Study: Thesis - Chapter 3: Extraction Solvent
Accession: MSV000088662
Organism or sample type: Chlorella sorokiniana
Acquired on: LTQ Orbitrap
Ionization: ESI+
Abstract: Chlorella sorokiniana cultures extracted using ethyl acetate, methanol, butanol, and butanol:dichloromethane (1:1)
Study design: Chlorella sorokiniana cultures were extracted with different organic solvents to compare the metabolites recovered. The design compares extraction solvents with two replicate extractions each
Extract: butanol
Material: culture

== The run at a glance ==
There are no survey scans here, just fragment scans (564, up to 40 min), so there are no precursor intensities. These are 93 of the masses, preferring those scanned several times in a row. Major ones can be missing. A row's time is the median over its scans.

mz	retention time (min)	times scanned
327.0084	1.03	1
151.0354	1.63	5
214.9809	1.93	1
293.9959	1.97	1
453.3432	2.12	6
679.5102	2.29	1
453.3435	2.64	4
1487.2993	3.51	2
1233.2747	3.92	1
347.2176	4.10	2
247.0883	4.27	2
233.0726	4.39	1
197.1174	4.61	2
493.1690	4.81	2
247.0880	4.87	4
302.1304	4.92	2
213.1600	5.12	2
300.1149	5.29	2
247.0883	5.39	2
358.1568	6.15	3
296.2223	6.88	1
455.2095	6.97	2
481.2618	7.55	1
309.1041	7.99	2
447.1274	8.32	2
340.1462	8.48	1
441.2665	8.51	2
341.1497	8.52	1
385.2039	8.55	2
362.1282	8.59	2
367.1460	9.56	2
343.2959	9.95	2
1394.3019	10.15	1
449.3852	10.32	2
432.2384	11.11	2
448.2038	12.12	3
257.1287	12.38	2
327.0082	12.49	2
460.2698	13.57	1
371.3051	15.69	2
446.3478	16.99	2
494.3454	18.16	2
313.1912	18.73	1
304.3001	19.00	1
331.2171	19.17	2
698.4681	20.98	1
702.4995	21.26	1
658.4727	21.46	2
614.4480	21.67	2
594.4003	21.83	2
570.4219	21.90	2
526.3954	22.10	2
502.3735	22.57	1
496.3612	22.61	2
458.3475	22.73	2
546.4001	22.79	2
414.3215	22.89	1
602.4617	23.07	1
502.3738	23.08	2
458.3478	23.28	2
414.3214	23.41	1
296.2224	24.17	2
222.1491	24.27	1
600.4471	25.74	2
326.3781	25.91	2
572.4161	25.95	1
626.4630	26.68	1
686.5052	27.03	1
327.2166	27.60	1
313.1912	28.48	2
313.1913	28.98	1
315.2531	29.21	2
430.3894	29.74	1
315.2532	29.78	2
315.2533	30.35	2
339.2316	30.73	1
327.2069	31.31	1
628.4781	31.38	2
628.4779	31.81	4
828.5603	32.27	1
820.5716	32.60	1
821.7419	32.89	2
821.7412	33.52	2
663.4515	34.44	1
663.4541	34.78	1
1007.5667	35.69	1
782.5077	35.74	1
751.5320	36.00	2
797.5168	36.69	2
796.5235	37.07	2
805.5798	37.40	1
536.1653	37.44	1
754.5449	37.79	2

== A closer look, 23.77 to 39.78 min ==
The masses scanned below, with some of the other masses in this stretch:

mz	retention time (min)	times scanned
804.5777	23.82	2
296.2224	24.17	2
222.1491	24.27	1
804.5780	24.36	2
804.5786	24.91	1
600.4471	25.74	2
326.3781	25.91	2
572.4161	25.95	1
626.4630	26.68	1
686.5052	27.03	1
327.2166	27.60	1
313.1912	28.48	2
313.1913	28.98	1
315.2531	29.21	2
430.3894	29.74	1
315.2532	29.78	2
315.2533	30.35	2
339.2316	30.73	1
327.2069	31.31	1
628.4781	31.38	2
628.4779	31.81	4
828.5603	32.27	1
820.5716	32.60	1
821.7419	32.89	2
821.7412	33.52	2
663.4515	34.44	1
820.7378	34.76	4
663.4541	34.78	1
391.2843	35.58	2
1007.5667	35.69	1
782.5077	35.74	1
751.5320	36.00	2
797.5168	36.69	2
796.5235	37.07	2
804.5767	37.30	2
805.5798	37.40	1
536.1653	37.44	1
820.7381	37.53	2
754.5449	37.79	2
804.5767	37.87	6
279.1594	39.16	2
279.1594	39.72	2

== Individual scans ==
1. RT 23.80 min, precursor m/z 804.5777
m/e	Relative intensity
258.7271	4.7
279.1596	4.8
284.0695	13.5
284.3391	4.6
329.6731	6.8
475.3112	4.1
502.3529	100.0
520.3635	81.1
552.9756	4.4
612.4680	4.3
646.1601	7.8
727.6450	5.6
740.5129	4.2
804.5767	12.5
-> C50H78NO7+; most likely C50H77NO7 as [M+H]+. No structure assigned. A better scan would help confirm this.
Peak formulas, by exact mass:
  279.1596 = C16H23O4+
  502.3529 = C30H48NO5+
  520.3635 = C30H50NO6+
  804.5767 = C50H78NO7+ precursor

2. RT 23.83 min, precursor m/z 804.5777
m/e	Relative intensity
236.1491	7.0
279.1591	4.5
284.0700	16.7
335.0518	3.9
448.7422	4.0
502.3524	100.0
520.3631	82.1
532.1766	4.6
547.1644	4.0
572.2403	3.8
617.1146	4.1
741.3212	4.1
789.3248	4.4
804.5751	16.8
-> C50H78NO7+; most likely C50H77NO7 as [M+H]+. No structure assigned. A better scan would help confirm this.
Peak formulas, by exact mass:
  236.1491 = C10H22NO5+
  279.1591 = C16H23O4+
  502.3524 = C30H48NO5+
  520.3631 = C30H50NO6+
  804.5751 = C50H78NO7+ precursor

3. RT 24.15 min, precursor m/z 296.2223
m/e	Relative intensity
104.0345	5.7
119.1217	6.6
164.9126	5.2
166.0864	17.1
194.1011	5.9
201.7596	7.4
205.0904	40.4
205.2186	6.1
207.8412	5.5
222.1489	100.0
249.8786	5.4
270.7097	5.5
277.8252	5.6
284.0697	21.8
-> Fragments with one fitting formula: 166.0864 C9H12NO2+, 104.0345 C3H6NO3+. Formula: undetermined. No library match.

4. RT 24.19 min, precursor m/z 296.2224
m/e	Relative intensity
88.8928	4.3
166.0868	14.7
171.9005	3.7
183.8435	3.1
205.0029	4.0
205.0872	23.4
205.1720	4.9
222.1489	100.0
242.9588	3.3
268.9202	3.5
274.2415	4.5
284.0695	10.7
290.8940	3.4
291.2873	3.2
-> Fragments with one fitting formula: 166.0868 C9H12NO2+. Candidate ion formulas, none certain: C17H30NO3+ 0.18. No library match.

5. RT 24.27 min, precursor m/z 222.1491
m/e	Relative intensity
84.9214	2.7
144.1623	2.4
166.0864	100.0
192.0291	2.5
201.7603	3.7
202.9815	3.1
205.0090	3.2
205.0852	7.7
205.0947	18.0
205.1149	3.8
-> Neutral losses: C4H8 to 166.0864. Fragments with one fitting formula: 166.0864 C9H12NO2+. Candidate ion formulas, none certain: C13H20NO2+ 0.16. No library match.

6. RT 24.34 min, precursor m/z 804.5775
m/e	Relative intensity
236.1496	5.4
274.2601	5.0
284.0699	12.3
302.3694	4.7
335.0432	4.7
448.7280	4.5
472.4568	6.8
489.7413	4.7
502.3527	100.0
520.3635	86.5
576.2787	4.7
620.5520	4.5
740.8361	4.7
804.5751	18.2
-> C50H78NO7+; most likely C50H77NO7 as [M+H]+. No structure assigned.
Peak formulas, by exact mass:
  236.1496 = C10H22NO5+
  502.3527 = C30H48NO5+
  520.3635 = C30H50NO6+
  804.5751 = C50H78NO7+ precursor

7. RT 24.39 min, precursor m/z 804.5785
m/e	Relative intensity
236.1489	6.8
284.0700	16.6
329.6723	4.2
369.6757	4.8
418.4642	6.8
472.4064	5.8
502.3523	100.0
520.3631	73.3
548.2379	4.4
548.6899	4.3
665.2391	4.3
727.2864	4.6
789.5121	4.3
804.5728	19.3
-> C50H78NO7+; most likely C50H77NO7 as [M+H]+. No structure assigned. A better scan would help confirm this.
Peak formulas, by exact mass:
  236.1489 = C10H22NO5+
  502.3523 = C30H48NO5+
  520.3631 = C30H50NO6+
  804.5728 = C50H78NO7+ precursor

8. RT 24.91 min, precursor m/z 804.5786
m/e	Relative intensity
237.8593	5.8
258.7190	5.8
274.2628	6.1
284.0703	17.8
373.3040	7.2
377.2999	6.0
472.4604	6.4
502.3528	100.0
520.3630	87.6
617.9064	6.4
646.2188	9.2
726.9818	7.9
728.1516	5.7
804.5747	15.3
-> C50H78NO7+; most likely C50H77NO7 as [M+H]+. No structure assigned.
Peak formulas, by exact mass:
  502.3528 = C30H48NO5+
  520.3630 = C30H50NO6+
  804.5747 = C50H78NO7+ precursor

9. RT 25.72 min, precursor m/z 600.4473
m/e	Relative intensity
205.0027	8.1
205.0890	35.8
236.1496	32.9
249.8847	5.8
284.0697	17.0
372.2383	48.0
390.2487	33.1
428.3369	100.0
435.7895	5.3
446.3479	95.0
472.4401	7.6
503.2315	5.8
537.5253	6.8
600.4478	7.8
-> Candidate ion formulas, none certain: C34H66NO3S2+ 0.65; C33H62NO8+ 0.24. Top candidate: [M+H]+ of C34H65NO3S2. Under C34H66NO3S2+: assigned ions: 446.3479 C25H52NOS2+, 428.3369 C25H50NS2+, 390.2487 C20H40NO2S2+, 372.2383 C20H38NOS2+, 236.1496 C11H26NS2+, 205.0890 C9H17O3S+. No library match.

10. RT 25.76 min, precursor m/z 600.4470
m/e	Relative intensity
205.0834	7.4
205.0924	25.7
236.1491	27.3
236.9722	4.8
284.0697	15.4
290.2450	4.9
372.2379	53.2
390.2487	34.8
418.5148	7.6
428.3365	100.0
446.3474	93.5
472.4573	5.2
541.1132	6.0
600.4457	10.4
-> Candidate ion formulas, none certain: C33H62NO8+ 0.43. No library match.

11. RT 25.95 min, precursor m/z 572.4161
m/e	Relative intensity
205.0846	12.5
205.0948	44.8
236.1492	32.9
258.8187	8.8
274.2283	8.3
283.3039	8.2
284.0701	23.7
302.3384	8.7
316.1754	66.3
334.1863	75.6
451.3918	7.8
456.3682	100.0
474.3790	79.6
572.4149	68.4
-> Candidate ion formulas, none certain: C31H58NO8+ 0.32. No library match.

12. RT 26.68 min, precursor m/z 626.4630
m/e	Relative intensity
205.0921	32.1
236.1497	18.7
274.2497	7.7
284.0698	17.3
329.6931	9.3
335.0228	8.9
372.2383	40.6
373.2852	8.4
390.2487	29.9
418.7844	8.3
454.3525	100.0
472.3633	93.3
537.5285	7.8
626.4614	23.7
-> Candidate ion formulas, none certain: C35H64NO8+ 0.29. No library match.

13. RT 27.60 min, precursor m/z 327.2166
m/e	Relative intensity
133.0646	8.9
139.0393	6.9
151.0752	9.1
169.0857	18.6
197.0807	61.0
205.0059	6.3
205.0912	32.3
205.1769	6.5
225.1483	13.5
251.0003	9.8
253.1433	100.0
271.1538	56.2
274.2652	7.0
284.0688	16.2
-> Ion formula probably C18H31O5+.
Peak formulas, by exact mass:
  133.0646 = C9H9O+
  139.0393 = C7H7O3+
  151.0752 = C9H11O2+
  169.0857 = C9H13O3+
  197.0807 = C10H13O4+
  225.1483 = C13H21O3+
  253.1433 = C14H21O4+ (C4H10O lost)
  271.1538 = C14H23O5+ (C4H8 lost)

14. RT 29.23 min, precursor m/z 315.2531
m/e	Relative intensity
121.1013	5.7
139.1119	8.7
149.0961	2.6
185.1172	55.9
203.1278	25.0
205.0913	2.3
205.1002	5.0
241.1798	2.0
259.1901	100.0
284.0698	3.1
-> Dibutyl sebacate, C18H34O4, [M+H]+, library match (level 2). SMILES CCCCOC(=O)CCCCCCCCC(=O)OCCCC.
Peak formulas, by exact mass:
  121.1013 = C9H13+
  139.1119 = C9H15O+
  149.0961 = C10H13O+
  185.1172 = C10H17O3+
  203.1278 = C10H19O4+
  241.1798 = C14H25O3+ from *C(=O)CCCCCCCCC(=O)OCCCC
  259.1901 = C14H27O4+ from *OC(=O)CCCCCCCCC(=O)OCCCC

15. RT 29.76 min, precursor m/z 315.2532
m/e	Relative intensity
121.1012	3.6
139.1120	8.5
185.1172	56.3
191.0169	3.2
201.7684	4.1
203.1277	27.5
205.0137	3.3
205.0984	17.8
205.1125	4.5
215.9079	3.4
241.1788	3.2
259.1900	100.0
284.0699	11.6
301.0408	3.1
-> Tentatively Dibutyl sebacate, CCCCOC(=O)CCCCCCCCC(=O)OCCCC (C18H34O4, [M+H]+). Likely class: Fatty Acyls.
Peak formulas, by exact mass:
  139.1120 = C9H15O+
  185.1172 = C10H17O3+
  203.1277 = C10H19O4+
  259.1900 = C14H27O4+ (C4H8 lost)
Structure candidates for C18H34O4 [M+H]+, most likely first:
  Dibutyl sebacate, CCCCOC(=O)CCCCCCCCC(=O)OCCCC 0.63
  other 0.37

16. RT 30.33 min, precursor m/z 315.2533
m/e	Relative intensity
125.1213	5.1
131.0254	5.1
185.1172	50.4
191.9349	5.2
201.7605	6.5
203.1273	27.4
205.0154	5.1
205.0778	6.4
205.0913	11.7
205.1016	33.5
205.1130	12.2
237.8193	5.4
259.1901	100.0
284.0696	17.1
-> Tentatively Dibutyl sebacate, CCCCOC(=O)CCCCCCCCC(=O)OCCCC or a related isomer (C18H34O4, [M+H]+). Likely class: Fatty Acyls. A better scan would help confirm this.
Peak formulas, by exact mass:
  185.1172 = C10H17O3+
  203.1273 = C10H19O4+
  259.1901 = C14H27O4+ (C4H8 lost)
Structure candidates for C18H34O4 [M+H]+, most likely first:
  Dibutyl sebacate, CCCCOC(=O)CCCCCCCCC(=O)OCCCC 0.37
  bis(2-methylpropyl) decanedioate, CC(C)COC(=O)CCCCCCCCC(=O)OCC(C)C 0.05
  other 0.58

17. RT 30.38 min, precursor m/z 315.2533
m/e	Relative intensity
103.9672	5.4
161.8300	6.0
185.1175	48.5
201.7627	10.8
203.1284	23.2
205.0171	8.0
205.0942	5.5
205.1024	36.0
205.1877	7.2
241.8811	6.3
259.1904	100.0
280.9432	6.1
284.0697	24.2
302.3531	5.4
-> Tentatively Dibutyl sebacate, CCCCOC(=O)CCCCCCCCC(=O)OCCCC or a related isomer (C18H34O4, [M+H]+). Likely class: Fatty Acyls. A better scan would help confirm this.
Peak formulas, by exact mass:
  185.1175 = C10H17O3+
  203.1284 = C10H19O4+
  259.1904 = C14H27O4+ (C4H8 lost)
Structure candidates for C18H34O4 [M+H]+, most likely first:
  Dibutyl sebacate, CCCCOC(=O)CCCCCCCCC(=O)OCCCC 0.37
  bis(2-methylpropyl) decanedioate, CC(C)COC(=O)CCCCCCCCC(=O)OCC(C)C 0.05
  other 0.58

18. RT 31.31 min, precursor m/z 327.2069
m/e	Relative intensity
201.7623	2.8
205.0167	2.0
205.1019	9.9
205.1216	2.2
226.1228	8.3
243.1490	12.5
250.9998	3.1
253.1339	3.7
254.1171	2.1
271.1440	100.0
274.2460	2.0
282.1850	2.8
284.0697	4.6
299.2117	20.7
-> Neutral losses: CO to 299.2117, C4H8 to 271.1440. Candidate ion formulas, none certain: C20H27N2O2+ 0.47. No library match.

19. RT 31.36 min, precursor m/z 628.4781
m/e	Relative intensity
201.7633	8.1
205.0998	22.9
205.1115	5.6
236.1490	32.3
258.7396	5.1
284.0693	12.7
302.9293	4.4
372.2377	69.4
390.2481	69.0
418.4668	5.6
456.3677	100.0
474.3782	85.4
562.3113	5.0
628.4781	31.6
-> Candidate ion formulas, none certain: C35H66NO8+ 0.59. Under C35H66NO8+: assigned product ions: 474.3782 C26H52NO6+, 456.3677 C26H50NO5+, 390.2481 C19H36NO7+, 372.2377 C19H34NO6+, 236.1490 C10H22NO5+. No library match.

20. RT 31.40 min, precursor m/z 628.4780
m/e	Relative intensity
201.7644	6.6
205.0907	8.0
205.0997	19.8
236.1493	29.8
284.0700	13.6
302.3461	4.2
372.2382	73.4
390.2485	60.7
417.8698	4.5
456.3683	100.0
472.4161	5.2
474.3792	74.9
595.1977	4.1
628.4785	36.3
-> Candidate ion formulas, none certain: C35H66NO8+ 0.60. Under C35H66NO8+: peaks explained: 474.3792 C26H52NO6+, 456.3683 C26H50NO5+, 390.2485 C19H36NO7+, 372.2382 C19H34NO6+, 236.1493 C10H22NO5+. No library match.

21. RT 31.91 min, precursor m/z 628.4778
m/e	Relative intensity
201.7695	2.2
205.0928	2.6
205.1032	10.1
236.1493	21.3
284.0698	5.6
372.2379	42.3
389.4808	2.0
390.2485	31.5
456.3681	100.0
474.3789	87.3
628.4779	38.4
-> Candidate ion formulas, none certain: C35H66NO8+ 0.75. Under C35H66NO8+: assigned ions: 474.3789 C26H52NO6+, 456.3681 C26H50NO5+, 390.2485 C19H36NO7+, 372.2379 C19H34NO6+, 236.1493 C10H22NO5+. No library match.

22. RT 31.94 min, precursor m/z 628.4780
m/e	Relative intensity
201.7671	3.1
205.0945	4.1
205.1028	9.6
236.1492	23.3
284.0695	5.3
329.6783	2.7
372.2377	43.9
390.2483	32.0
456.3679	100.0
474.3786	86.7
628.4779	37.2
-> Candidate ion formulas, none certain: C35H66NO8+ 0.71. Under C35H66NO8+: peaks explained: 474.3786 C26H52NO6+, 456.3679 C26H50NO5+, 390.2483 C19H36NO7+, 372.2377 C19H34NO6+, 236.1492 C10H22NO5+. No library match.

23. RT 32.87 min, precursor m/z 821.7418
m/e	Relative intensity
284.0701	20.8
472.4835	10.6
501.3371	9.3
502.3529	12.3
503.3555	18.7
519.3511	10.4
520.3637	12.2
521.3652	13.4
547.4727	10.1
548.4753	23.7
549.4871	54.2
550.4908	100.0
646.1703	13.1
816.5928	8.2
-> The ion is C51H98NO6+. What was isolated is the M+1 isotope of that ion.

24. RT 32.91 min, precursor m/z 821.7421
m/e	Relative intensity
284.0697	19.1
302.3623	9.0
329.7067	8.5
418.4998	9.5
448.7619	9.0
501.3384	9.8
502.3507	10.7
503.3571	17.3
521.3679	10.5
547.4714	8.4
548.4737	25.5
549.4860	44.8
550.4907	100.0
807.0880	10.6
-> The ion is C51H98NO6+. What was isolated is the M+1 isotope of that ion.

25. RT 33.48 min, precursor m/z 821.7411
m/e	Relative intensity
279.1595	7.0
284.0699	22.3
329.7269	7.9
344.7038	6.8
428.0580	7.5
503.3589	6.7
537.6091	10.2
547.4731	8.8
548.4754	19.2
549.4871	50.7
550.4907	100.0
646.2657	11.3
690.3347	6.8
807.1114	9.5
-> The ion is C51H98NO6+. What was isolated is the M+1 isotope of that ion.

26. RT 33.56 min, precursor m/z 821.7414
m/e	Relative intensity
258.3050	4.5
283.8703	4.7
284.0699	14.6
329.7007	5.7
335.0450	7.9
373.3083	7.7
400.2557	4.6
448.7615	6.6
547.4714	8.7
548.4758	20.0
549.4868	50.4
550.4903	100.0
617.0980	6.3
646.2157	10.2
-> The ion is C51H98NO6+. What was isolated is the M+1 isotope of that ion.

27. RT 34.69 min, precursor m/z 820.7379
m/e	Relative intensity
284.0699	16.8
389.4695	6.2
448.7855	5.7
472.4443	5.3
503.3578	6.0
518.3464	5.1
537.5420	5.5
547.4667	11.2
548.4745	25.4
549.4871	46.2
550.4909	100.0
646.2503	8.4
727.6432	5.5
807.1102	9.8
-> The ion is C51H98NO6+. A better scan would help confirm this.

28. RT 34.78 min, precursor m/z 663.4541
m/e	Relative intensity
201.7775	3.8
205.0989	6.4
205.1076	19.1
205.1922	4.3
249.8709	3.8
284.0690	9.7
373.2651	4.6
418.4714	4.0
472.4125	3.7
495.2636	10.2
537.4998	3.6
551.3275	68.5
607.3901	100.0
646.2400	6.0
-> Ion formula probably C42H64O4P+. Likely class: Organic phosphoric acids and derivatives.
Peak formulas, by exact mass:
  205.0989 = C9H18O3P+
  551.3275 = C34H48O4P+
  607.3901 = C38H56O4P+ (C4H8 lost)
Structure candidates for C42H63O4P [M+H]+, most likely first:
  Tris(2,4-di-tert-butylphenyl)phosphate, CC(C)(C)c1ccc(OP(=O)(Oc2ccc(C(C)(C)C)cc2C(C)(C)C)Oc2ccc(C(C)(C)C)cc2C(C)(C)C)c(C(C)(C)C)c1 0.20
  other 0.80

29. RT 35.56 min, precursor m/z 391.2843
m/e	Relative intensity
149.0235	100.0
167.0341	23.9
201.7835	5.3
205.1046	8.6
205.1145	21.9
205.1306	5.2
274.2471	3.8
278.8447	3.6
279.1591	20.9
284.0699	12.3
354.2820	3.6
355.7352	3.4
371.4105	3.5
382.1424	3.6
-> C24H39O4+; most likely C24H38O4 as [M+H]+. No structure assigned. Likely class: Benzene and substituted derivatives.
Peak formulas, by exact mass:
  149.0235 = C8H5O3+
  167.0341 = C8H7O4+
  279.1591 = C16H23O4+

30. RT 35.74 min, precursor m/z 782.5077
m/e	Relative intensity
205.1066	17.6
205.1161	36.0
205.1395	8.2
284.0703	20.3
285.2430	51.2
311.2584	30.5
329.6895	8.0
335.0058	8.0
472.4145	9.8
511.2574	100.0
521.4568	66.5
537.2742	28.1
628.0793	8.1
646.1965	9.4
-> Fragments are those of a sulfoquinovosyldiacylglycerol. Mass fits SQDG 14:0_16:1, C39H72O12S, as [M+NH4]+. Double-bond positions are not determined.
Peak formulas, by exact mass:
  205.1066 = C9H17O5+
  285.2430 = C17H33O3+
  311.2584 = C19H35O3+
  511.2574 = C23H43O10S+
  521.4568 = C33H61O4+
  537.2742 = C25H45O10S+

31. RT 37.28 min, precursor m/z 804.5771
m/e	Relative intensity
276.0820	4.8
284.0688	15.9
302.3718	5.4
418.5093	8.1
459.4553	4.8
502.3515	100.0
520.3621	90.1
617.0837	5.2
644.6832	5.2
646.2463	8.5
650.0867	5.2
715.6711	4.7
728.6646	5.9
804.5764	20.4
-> C50H78NO7+; most likely C50H77NO7 as [M+H]+. No structure assigned. A better scan would help confirm this.
Peak formulas, by exact mass:
  459.4553 = C32H59O+
  502.3515 = C30H48NO5+
  520.3621 = C30H50NO6+
  804.5764 = C50H78NO7+ precursor

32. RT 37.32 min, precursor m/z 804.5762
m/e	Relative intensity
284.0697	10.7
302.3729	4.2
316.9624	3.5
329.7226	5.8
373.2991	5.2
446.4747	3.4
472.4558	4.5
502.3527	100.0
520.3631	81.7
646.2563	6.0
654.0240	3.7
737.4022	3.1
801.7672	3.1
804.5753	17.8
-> C50H78NO7+; most likely C50H77NO7 as [M+H]+. No structure assigned.
Peak formulas, by exact mass:
  502.3527 = C30H48NO5+
  520.3631 = C30H50NO6+
  804.5753 = C50H78NO7+ precursor

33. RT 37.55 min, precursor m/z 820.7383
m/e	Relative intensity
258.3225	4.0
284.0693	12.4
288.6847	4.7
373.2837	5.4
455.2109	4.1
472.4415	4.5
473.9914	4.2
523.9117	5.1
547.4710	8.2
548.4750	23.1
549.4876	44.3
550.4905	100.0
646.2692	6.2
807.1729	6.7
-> Level 3: TG 48:2 | C51H94O6 | [M+NH4]+. Sum composition; the individual chains are not resolved.
Peak formulas, by exact mass:
  547.4710 = C35H63O4+
  549.4876 = C35H65O4+

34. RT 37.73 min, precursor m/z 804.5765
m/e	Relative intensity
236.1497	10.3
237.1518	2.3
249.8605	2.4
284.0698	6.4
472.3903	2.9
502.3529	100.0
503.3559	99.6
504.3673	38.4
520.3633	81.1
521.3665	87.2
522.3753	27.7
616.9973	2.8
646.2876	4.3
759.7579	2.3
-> C50H78NO7+; most likely C50H77NO7 as [M+H]+. No structure assigned.
Peak formulas, by exact mass:
  236.1497 = C10H22NO5+
  502.3529 = C30H48NO5+
  504.3673 = C30H50NO5+
  520.3633 = C30H50NO6+

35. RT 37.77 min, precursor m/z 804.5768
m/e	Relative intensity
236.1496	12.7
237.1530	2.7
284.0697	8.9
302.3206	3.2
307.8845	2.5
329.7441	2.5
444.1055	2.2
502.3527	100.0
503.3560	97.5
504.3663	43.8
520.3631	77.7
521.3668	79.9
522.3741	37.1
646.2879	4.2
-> C50H78NO7+; most likely C50H77NO7 as [M+H]+. No structure assigned.

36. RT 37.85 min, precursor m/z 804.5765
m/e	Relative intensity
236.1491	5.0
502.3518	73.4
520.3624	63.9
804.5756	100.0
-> C50H78NO7+; most likely C50H77NO7 as [M+H]+. No structure assigned.
Peak formulas, by exact mass:
  236.1491 = C10H22NO5+
  502.3518 = C30H48NO5+
  520.3624 = C30H50NO6+
  804.5756 = C50H78NO7+ precursor

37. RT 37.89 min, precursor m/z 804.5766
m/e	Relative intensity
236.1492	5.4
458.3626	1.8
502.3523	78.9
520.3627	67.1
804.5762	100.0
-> C50H78NO7+; most likely C50H77NO7 as [M+H]+. No structure assigned.
Peak formulas, by exact mass:
  236.1492 = C10H22NO5+
  502.3523 = C30H48NO5+
  520.3627 = C30H50NO6+
  804.5762 = C50H78NO7+ precursor

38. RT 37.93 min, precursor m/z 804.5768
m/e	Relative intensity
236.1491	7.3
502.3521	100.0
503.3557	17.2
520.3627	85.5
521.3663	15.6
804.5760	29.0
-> C50H78NO7+; most likely C50H77NO7 as [M+H]+. No structure assigned.
Peak formulas, by exact mass:
  236.1491 = C10H22NO5+
  502.3521 = C30H48NO5+
  520.3627 = C30H50NO6+
  804.5760 = C50H78NO7+ precursor

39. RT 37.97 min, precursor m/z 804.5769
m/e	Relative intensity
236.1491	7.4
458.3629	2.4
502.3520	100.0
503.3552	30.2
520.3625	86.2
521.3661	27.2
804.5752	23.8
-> C50H78NO7+; most likely C50H77NO7 as [M+H]+. No structure assigned.
Peak formulas, by exact mass:
  236.1491 = C10H22NO5+
  502.3520 = C30H48NO5+
  520.3625 = C30H50NO6+
  804.5752 = C50H78NO7+ precursor

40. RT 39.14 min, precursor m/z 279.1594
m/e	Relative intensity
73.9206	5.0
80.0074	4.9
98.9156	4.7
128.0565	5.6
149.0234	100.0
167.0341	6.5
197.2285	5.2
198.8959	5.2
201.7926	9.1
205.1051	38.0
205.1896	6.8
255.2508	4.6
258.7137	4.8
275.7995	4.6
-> C16H23O4+; most likely C16H22O4 as [M+H]+. No structure assigned. Likely class: Benzene and substituted derivatives. A better scan would help confirm this.
Peak formulas, by exact mass:
  149.0234 = C8H5O3+
  167.0341 = C8H7O4+
Structure candidates for C16H22O4 [M+H]+, most likely first:
  Dibutyl phthalate, CCCCOC(=O)c1ccccc1C(=O)OCCCC 0.26
  Diisobutyl phthalate, CC(C)COC(=O)c1ccccc1C(=O)OCC(C)C 0.05
  Dibutyl terephthalate, CCCCOC(=O)c1ccc(C(=O)OCCCC)cc1 0.03
  other 0.66

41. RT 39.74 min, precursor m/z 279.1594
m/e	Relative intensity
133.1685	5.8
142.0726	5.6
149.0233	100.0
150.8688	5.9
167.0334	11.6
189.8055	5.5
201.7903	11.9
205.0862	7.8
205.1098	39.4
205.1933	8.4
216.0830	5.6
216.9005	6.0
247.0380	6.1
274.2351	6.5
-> C16H23O4+; most likely C16H22O4 as [M+H]+. No structure assigned.
Peak formulas, by exact mass:
  149.0233 = C8H5O3+
  167.0334 = C8H7O4+
  205.0862 = C12H13O3+ (C4H10O lost)
Structure candidates for C16H22O4 [M+H]+, most likely first:
  Dibutyl phthalate, CCCCOC(=O)c1ccccc1C(=O)OCCCC 0.16
  Diisobutyl phthalate, CC(C)COC(=O)c1ccccc1C(=O)OCC(C)C 0.03
  other 0.81

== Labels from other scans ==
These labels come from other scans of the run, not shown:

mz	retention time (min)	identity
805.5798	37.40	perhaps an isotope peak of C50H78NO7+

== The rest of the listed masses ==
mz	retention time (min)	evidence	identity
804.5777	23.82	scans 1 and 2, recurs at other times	probably C50H77NO7 [M+H]+ (perhaps background, or a peak's tail)
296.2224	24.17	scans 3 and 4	unknown
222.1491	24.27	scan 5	unknown
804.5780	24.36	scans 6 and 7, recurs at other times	probably C50H77NO7 [M+H]+ (perhaps background, or a peak's tail)
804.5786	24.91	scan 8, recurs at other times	probably C50H77NO7 [M+H]+ (perhaps background, or a peak's tail)
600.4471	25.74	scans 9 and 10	unknown
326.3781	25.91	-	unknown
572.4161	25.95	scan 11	unknown
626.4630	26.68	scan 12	unknown
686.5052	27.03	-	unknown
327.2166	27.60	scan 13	tentatively C18H31O5+
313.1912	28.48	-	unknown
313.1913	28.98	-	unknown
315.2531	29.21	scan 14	putatively Dibutyl sebacate, C18H34O4 [M+H]+, usually a lab contaminant
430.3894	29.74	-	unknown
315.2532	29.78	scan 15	tentatively Dibutyl sebacate, C18H34O4 [M+H]+, usually a lab contaminant
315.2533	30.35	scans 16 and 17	tentatively Dibutyl sebacate or an isomer, C18H34O4 [M+H]+, usually a lab contaminant
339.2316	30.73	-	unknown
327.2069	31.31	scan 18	unknown
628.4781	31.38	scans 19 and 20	unknown
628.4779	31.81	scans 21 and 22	unknown
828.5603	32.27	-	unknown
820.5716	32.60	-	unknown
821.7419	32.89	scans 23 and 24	perhaps an isotope peak of C51H98NO6+
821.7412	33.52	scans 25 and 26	perhaps an isotope peak of C51H98NO6+
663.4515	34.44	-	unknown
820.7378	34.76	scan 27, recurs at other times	probably C51H98NO6+ (perhaps background, or a peak's tail)
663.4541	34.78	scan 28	tentatively C42H64O4P+
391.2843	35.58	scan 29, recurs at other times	probably C24H38O4 [M+H]+ (perhaps background, or a peak's tail)
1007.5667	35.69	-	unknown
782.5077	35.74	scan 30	SQDG 14:0_16:1, C39H72O12S [M+NH4]+
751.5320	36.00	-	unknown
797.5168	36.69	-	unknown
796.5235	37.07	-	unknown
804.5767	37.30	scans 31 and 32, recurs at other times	probably C50H77NO7 [M+H]+ (perhaps background, or a peak's tail)
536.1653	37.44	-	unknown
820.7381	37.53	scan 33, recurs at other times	TG 48:2, C51H94O6 [M+NH4]+ (perhaps background, or a peak's tail)
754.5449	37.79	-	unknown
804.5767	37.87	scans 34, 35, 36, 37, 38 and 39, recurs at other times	probably C50H77NO7 [M+H]+ (perhaps background, or a peak's tail)
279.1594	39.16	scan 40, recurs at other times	probably C16H22O4 [M+H]+ (perhaps background, or a peak's tail)
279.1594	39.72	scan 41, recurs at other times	probably C16H22O4 [M+H]+ (perhaps background, or a peak's tail)